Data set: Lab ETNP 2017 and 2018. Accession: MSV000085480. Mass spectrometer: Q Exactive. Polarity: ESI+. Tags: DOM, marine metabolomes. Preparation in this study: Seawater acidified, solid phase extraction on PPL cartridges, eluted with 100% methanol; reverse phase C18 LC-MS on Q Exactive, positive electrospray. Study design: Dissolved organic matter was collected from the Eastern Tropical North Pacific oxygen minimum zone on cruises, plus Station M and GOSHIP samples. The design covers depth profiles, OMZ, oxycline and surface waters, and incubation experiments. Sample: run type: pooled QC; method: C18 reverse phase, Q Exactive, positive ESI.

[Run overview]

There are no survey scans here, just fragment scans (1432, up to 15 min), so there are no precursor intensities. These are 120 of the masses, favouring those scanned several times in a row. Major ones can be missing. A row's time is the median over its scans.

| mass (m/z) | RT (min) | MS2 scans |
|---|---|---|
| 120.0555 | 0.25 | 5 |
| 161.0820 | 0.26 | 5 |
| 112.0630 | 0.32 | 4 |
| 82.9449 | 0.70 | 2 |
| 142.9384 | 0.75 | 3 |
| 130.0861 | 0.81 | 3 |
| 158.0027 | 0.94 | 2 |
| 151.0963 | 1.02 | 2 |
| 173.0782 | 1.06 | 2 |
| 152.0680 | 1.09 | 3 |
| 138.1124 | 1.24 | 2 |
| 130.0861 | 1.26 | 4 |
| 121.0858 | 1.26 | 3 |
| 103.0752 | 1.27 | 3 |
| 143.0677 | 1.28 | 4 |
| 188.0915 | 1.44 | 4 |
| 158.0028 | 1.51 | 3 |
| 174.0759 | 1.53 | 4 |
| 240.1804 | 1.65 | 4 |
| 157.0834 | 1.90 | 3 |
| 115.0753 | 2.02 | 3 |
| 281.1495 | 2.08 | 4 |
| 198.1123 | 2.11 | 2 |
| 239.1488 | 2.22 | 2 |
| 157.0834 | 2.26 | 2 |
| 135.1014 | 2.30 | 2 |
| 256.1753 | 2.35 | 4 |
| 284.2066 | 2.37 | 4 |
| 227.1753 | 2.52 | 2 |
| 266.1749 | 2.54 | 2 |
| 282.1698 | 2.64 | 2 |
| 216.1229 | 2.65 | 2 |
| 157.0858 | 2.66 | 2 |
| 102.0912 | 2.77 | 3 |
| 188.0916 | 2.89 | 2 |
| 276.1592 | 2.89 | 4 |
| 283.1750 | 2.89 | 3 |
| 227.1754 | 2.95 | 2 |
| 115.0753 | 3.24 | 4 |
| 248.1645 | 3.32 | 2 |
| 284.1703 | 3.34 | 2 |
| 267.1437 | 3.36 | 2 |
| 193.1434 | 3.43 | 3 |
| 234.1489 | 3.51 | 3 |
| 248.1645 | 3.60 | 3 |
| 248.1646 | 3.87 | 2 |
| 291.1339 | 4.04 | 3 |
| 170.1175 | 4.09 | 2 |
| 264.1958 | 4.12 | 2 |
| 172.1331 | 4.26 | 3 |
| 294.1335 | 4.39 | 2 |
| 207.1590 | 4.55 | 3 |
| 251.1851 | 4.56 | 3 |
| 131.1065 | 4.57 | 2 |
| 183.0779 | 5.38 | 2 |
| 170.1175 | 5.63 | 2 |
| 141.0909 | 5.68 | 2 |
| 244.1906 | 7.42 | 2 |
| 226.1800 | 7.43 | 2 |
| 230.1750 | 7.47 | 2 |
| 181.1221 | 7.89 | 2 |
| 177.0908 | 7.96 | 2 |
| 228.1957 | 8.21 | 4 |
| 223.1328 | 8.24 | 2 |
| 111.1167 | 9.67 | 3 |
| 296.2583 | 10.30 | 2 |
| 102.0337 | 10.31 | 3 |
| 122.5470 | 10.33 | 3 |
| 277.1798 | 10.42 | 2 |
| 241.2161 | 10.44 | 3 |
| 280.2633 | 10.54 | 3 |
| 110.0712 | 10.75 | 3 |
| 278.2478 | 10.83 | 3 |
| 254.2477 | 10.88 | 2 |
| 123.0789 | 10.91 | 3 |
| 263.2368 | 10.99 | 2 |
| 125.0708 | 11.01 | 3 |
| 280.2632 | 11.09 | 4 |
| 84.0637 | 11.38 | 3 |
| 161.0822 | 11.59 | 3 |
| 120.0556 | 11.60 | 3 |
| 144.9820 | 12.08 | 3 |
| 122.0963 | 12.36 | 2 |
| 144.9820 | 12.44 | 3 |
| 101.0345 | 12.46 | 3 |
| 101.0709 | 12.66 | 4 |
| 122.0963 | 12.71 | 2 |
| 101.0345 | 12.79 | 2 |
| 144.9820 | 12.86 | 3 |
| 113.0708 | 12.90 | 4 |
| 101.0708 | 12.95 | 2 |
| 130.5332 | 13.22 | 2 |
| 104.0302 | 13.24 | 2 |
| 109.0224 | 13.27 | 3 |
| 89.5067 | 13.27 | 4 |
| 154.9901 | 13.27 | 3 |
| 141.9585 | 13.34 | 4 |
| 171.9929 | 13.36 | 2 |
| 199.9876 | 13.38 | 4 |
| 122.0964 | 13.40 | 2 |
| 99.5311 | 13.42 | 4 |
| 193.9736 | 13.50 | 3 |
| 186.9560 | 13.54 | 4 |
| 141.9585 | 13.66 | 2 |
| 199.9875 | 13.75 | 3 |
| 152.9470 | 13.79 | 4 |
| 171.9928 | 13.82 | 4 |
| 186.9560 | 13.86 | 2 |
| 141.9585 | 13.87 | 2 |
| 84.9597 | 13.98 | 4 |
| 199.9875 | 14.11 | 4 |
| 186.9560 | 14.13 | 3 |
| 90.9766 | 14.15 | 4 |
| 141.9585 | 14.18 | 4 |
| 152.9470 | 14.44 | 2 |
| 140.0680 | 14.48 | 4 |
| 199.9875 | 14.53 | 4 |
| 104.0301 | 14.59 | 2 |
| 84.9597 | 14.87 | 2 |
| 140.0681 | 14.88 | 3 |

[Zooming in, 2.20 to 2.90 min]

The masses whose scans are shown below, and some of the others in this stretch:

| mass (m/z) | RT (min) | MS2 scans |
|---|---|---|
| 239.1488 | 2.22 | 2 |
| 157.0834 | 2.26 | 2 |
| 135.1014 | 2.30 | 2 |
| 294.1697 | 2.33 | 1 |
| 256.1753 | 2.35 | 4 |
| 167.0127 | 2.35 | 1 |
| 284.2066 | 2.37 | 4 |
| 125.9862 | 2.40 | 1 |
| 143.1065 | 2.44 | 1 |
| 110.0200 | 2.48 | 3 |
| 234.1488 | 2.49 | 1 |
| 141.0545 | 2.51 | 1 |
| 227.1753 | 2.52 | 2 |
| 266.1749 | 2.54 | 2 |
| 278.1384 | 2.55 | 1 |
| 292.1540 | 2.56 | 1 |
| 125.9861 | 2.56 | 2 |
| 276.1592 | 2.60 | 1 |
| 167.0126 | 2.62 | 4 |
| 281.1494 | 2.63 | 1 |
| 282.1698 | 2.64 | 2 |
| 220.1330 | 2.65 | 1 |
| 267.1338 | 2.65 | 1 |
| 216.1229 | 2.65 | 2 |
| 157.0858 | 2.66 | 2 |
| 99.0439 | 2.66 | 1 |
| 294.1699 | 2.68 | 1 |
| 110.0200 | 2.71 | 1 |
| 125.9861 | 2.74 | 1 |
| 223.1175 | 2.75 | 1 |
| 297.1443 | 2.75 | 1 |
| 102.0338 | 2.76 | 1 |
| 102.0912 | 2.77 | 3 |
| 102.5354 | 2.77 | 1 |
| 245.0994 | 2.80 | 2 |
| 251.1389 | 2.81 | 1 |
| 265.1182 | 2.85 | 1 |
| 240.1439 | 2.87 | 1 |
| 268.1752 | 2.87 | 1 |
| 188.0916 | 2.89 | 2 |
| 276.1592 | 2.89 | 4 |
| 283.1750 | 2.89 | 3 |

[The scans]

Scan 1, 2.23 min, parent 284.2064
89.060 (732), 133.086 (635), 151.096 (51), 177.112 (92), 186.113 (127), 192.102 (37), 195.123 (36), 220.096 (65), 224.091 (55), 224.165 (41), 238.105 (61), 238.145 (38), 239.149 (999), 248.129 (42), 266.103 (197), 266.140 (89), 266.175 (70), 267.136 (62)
Ion C12H30NO6+, likely [M+NH4]+ of C12H26O6; structure open. Likely class: Organooxygen compounds.
Assigned peaks: 89.060: C4H9O2+ | 133.086: C6H13O3+ | 151.096: C6H15O4+ (C6H15NO2 lost) | 186.113: C9H16NO3+ | 239.149: C10H23O6+ (C2H7N lost)
Structure candidates for C12H26O6 [M+NH4]+, most likely first: 0.41 3,6,9,12,15-Pentaoxaheptadecan-1-ol, CCOCCOCCOCCOCCOCCO | 0.59 something else

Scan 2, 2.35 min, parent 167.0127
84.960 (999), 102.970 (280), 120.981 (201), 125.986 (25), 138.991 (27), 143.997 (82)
Reads as inorganic or metal-containing ion.

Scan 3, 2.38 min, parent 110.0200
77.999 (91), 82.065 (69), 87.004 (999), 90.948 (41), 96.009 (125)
Reads as inorganic or metal-containing ion. A better scan would help confirm this.

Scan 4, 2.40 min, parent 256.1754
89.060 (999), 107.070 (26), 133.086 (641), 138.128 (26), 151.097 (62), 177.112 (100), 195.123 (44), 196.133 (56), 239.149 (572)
C10H22O6, seen as [M+NH4]+; assigned to pentaethylene glycol, OCCOCCOCCOCCOCCO. Likely class: Organooxygen compounds.
Assigned peaks: 89.060: C4H9O2+ (*CCOCCO) | 133.086: C6H13O3+ (*CCOCCOCCO) | 151.097: C6H15O4+ (*OCCOCCOCCO) | 177.112: C8H17O4+ (*CCOCCOCCOCCO) | 195.123: C8H19O5+ (*OCCOCCOCCOCCO) | 239.149: C10H23O6+ (NH3 lost)
Structure candidates for C10H22O6 [M+NH4]+, most likely first: 0.91 pentaethylene glycol, OCCOCCOCCOCCOCCO | 0.09 something else

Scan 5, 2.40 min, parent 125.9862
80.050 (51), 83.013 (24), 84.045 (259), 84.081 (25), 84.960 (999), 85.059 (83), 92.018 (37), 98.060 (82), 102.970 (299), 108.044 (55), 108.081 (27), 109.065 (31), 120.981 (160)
Likely calcium adduct ion: CaC3H4NO2+.

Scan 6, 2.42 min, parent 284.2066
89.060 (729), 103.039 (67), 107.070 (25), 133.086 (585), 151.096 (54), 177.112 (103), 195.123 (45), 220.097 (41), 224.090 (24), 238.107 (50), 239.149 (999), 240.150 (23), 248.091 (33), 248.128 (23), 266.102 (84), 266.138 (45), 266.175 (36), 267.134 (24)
Tentatively 3,6,9,12,15-Pentaoxaheptadecan-1-ol, CCOCCOCCOCCOCCOCCO (C12H26O6, [M+NH4]+). Likely class: Organooxygen compounds.
Assigned peaks: 89.060: C4H9O2+ | 103.039: C4H7O3+ | 133.086: C6H13O3+ | 151.096: C6H15O4+ (C6H15NO2 lost) | 195.123: C8H19O5+ (C4H11NO lost) | 239.149: C10H23O6+ (C2H7N lost)
Structure candidates for C12H26O6 [M+NH4]+, most likely first: 0.53 3,6,9,12,15-Pentaoxaheptadecan-1-ol, CCOCCOCCOCCOCCOCCO | 0.47 something else

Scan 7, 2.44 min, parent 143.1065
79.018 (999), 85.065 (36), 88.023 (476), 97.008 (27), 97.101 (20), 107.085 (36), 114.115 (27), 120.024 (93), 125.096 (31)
Ion C8H15O2+, likely [M+H]+ of C8H14O2; structure open. Much of the strong signal is not assigned to this ion.

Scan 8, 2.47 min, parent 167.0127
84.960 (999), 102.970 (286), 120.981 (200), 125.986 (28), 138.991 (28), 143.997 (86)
Reads as inorganic or metal-containing ion.

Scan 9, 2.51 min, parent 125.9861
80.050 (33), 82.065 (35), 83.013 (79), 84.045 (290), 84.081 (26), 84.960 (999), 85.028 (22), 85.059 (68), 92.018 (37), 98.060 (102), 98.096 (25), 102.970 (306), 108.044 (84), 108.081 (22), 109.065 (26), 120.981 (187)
Likely calcium adduct ion: CaC3H4NO2+.

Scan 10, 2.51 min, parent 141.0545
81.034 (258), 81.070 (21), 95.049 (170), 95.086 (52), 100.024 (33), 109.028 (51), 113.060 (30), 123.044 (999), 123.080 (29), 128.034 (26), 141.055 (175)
Ion C7H9O3+, likely [M+H]+ of C7H8O3; structure open.
Assigned peaks: 81.034: C5H5O+ (C2H4O2 lost) | 95.049: C6H7O+ (CH2O2 lost) | 109.028: C6H5O2+ (CH4O lost) | 123.044: C7H7O2+ (H2O lost) | 141.055: C7H9O3+ (precursor)
Structure candidates for C7H8O3 [M+H]+, most likely first: 0.07 2-(2-oxopropyl)-2H-furan-5-one, CC(=O)CC1C=CC(=O)O1 | 0.05 4-(2-oxopropyl)-2H-furan-5-one, CC(=O)CC1=CCOC1=O | 0.04 1-acetyl-3-oxabicyclo[3.1.0]hexan-2-one, CC(=O)C12CC1COC2=O | 0.03 5-acetyl-5-methylfuran-2-one, CC(=O)C1(C)C=CC(=O)O1 | 0.03 4-acetyl-2,3-dihydropyran-6-one, CC(=O)C1=CC(=O)OCC1 | 0.78 something else

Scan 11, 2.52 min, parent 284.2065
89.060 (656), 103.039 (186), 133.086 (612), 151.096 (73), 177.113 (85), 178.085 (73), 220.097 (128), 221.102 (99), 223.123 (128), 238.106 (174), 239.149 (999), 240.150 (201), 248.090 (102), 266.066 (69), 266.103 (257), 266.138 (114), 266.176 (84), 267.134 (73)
Ion C12H30NO6+, likely [M+NH4]+ of C12H26O6; structure open. Likely class: Organooxygen compounds.
Assigned peaks: 89.060: C4H9O2+ | 103.039: C4H7O3+ | 133.086: C6H13O3+ | 151.096: C6H15O4+ (C6H15NO2 lost) | 239.149: C10H23O6+ (C2H7N lost)
Structure candidates for C12H26O6 [M+NH4]+, most likely first: 0.41 3,6,9,12,15-Pentaoxaheptadecan-1-ol, CCOCCOCCOCCOCCOCCO | 0.59 something else

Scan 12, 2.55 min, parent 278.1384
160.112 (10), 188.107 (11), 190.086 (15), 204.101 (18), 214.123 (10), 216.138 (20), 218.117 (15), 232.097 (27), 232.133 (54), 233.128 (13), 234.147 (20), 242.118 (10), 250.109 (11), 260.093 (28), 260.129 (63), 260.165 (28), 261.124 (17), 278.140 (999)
The ion is C15H20NO4+.
Assigned peaks: 160.112: C11H14N+ (C4H6O4 lost) | 188.107: C12H14NO+ (C3H6O3 lost) | 190.086: C11H12NO2+ (C4H8O2 lost) | 204.101: C12H14NO2+ (C3H6O2 lost) | 214.123: C14H16NO+ (CH2O2 + H2O lost) | 216.138: C14H18NO+ (CH2O3 lost) | 218.117: C13H16NO2+ (C2H4O2 lost) | 232.097: C13H14NO3+ (C2H6O lost) | 232.133: C14H18NO2+ (CH2O2 lost) | 242.118: C15H16NO2+ (2 H2O lost) | 260.129: C15H18NO3+ (H2O lost) | 278.140: C15H20NO4+ (precursor)

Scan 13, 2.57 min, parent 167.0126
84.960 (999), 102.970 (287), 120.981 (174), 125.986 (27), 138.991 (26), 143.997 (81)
Reads as inorganic or metal-containing ion.

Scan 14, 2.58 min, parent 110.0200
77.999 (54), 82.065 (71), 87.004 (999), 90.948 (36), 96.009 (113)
Reads as inorganic or metal-containing ion. A better scan would help confirm this.

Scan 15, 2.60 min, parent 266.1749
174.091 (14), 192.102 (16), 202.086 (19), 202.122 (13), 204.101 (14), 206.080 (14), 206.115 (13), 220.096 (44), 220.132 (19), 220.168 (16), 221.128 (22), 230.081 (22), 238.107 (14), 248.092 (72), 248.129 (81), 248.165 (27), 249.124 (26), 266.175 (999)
The ion is C15H24NO3+.

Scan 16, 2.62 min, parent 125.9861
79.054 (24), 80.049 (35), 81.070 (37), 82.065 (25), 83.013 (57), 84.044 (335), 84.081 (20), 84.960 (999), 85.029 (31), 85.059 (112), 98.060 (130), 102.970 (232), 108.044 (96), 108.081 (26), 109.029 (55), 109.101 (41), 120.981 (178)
Likely calcium adduct ion: CaC3H4NO2+.

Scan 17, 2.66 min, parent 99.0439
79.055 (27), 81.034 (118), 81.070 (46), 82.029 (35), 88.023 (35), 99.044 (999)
Ion C5H7O2+, likely [M+H]+ of C5H6O2; structure open.

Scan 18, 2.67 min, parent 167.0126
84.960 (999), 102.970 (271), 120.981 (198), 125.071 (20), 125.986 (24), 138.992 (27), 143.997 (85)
Reads as inorganic or metal-containing ion.

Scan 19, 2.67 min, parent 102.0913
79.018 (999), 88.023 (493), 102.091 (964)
Ion formula probably C5H12NO+. Much of the strong signal is not assigned to this ion.

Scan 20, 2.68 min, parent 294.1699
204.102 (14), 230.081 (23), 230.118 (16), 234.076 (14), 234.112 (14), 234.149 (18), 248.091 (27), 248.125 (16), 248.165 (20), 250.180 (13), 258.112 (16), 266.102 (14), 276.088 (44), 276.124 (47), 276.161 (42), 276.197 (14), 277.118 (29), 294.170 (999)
Ion formula probably C16H24NO4+.

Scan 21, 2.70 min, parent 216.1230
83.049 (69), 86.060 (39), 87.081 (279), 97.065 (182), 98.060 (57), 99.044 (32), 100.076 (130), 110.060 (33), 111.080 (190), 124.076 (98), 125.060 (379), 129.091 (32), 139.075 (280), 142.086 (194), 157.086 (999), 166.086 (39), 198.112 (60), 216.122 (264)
The ion is C10H18NO4+.
Assigned peaks: 83.049: C5H7O+ (C5H11NO3 lost) | 87.081: C5H11O+ (C5H7NO3 lost) | 97.065: C6H9O+ (C4H9NO3 lost) | 98.060: C5H8NO+ (C5H10O3 lost) | 100.076: C5H10NO+ (C5H8O3 lost) | 111.080: C7H11O+ (C3H7NO3 lost) | 124.076: C7H10NO+ (C3H8O3 lost) | 125.060: C7H9O2+ (C3H9NO2 lost) | 139.075: C8H11O2+ (C2H7NO2 lost) | 142.086: C7H12NO2+ (C3H6O2 lost) | 157.086: C8H13O3+ (C2H5NO lost) | 198.112: C10H16NO3+ (H2O lost) | 216.122: C10H18NO4+ (precursor)

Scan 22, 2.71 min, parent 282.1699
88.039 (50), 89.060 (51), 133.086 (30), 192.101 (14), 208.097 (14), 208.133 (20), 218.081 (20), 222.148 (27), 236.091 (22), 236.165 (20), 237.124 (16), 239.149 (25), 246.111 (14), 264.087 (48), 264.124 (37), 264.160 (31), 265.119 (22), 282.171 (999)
Ion C15H24NO4+, likely [M+H]+ of C15H23NO4; structure open.
Assigned peaks: 88.039: C3H6NO2+ (C12H18O2 lost) | 192.101: C11H14NO2+ (C4H10O2 lost) | 208.097: C11H14NO3+ (C4H10O lost) | 208.133: C12H18NO2+ (C3H6O2 lost) | 222.148: C13H20NO2+ (C2H4O2 lost) | 236.165: C14H22NO2+ (CH2O2 lost) | 264.160: C15H22NO3+ (H2O lost) | 282.171: C15H24NO4+ (precursor)

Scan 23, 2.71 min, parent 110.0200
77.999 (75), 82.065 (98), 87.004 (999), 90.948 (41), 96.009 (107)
Reads as inorganic or metal-containing ion. A better scan would help confirm this.

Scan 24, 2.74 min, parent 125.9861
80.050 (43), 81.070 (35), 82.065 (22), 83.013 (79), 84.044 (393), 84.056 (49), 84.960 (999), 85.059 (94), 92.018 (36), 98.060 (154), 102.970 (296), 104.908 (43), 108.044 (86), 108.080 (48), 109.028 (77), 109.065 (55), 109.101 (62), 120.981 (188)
Likely calcium adduct ion: CaC3H4NO2+.

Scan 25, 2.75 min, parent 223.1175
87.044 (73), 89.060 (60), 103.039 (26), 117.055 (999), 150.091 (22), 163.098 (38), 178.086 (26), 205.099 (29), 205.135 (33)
Ion C9H19O6+, likely [M+H]+ of C9H18O6; structure open. Likely class: Carboxylic acids and derivatives.
Assigned peaks: 87.044: C4H7O2+ (C5H12O4 lost) | 89.060: C4H9O2+ (C5H10O4 lost) | 117.055: C5H9O3+ (C4H10O3 lost)
Structure candidates for C9H18O6 [M+H]+, most likely first: 0.22 methyl 2-[2-[2-(2-hydroxyethoxy)ethoxy]ethoxy]acetate, COC(=O)COCCOCCOCCO | 0.12 2-[2-(2-hydroxyethoxy)ethoxy]ethyl 2-methoxyacetate, COCC(=O)OCCOCCOCCO | 0.66 something else

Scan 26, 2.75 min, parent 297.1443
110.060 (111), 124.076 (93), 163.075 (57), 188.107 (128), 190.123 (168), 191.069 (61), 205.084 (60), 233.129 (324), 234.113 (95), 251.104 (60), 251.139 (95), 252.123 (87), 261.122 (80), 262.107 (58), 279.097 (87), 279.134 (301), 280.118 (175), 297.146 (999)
The ion is C14H21N2O5+.
Assigned peaks: 110.060: C6H8NO+ (C8H13NO4 lost) | 124.076: C7H10NO+ (C7H11NO4 lost) | 163.075: C10H11O2+ (C4H10N2O3 lost) | 188.107: C12H14NO+ (C2H7NO4 lost) | 190.123: C12H16NO+ (C2H5NO4 lost) | 191.069: C11H11O3+ (C3H10N2O2 lost) | 234.113: C13H16NO3+ (CH5NO2 lost) | 251.104: C12H15N2O4+ (C2H6O lost) | 251.139: C13H19N2O3+ (CH2O2 lost) | 252.123: C13H18NO4+ (CH3NO lost) | 262.107: C14H16NO4+ (H2O + NH3 lost) | 279.134: C14H19N2O4+ (H2O lost) | 280.118: C14H18NO5+ (NH3 lost) | 297.146: C14H21N2O5+ (precursor)

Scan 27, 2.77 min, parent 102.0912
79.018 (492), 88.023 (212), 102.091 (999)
Ion formula probably C5H12NO+.

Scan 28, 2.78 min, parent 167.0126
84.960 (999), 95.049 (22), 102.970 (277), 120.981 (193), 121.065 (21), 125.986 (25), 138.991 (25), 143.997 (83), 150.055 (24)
Reads as inorganic or metal-containing ion.

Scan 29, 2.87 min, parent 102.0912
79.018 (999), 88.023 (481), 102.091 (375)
Ion formula probably C5H12NO+. Much of the strong signal is not assigned to this ion.

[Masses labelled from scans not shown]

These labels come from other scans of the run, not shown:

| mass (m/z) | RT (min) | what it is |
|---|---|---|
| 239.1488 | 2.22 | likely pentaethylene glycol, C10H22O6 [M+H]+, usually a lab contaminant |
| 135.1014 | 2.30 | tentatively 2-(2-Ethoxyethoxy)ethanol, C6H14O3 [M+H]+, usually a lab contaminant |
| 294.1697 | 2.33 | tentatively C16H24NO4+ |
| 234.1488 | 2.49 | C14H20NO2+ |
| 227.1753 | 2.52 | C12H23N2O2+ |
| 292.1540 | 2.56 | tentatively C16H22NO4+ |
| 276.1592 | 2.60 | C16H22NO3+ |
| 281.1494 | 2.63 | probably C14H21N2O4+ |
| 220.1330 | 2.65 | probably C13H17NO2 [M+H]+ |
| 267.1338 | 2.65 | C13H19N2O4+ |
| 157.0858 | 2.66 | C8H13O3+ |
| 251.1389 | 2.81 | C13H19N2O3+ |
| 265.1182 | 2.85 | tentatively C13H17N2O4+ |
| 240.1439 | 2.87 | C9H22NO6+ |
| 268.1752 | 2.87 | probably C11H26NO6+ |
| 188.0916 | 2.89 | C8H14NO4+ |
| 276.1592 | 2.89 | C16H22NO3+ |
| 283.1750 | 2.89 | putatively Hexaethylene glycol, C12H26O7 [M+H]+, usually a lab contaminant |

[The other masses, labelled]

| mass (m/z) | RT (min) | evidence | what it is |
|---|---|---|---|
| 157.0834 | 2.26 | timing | probably [M+Na]+ of the molecule that gives 135.1014 (tentatively 2-(2-Ethoxyethoxy)ethanol), usually a lab contaminant |
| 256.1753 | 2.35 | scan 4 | pentaethylene glycol, C10H22O6 [M+NH4]+, usually a lab contaminant |
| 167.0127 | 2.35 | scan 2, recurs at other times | probably an inorganic or metal-containing ion (perhaps background, or a peak's tail) |
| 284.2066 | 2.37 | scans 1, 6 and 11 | tentatively 3,6,9,12,15-Pentaoxaheptadecan-1-ol, C12H26O6 [M+NH4]+, usually a lab contaminant |
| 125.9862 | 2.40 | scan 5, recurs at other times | probably a calcium adduct ion (perhaps background, or a peak's tail) |
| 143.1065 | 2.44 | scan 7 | probably C8H14O2 [M+H]+ (the spectrum may be mixed) |
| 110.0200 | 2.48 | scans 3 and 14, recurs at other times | probably an inorganic or metal-containing ion (perhaps background, or a peak's tail) |
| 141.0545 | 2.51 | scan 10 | probably C7H8O3 [M+H]+ |
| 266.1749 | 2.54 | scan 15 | probably C15H24NO3+ |
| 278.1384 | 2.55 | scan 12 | C15H20NO4+ |
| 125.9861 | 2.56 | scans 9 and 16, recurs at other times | probably a calcium adduct ion (perhaps background, or a peak's tail) |
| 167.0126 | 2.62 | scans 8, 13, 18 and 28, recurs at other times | probably an inorganic or metal-containing ion (perhaps background, or a peak's tail) |
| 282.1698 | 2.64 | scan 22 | probably C15H23NO4 [M+H]+ |
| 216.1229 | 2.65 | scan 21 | C10H18NO4+ |
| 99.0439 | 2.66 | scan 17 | probably C5H6O2 [M+H]+ |
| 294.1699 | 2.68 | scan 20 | tentatively C16H24NO4+ |
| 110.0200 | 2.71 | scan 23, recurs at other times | probably an inorganic or metal-containing ion (perhaps background, or a peak's tail) |
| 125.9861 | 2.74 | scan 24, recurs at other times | probably a calcium adduct ion (perhaps background, or a peak's tail) |
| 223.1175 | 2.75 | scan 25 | probably C9H18O6 [M+H]+ |
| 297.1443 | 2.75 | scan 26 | C14H21N2O5+ |
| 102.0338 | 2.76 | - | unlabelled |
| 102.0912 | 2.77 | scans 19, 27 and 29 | tentatively C5H12NO+ (the spectrum may be mixed) |
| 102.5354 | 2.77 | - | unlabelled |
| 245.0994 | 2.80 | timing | probably [M+Na]+ of the molecule that gives 223.1175 (C9H18O6) |

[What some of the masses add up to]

- At 2.30 min, 2 masses probably come from one molecule, tentatively 2-(2-Ethoxyethoxy)ethanol (C6H14O3), usually a lab contaminant: 135.1014 [M+H]+ and 157.0834 [M+Na]+.
- At 2.75 min, 2 masses probably come from one molecule, C9H18O6: 223.1175 [M+H]+ and 245.0994 [M+Na]+.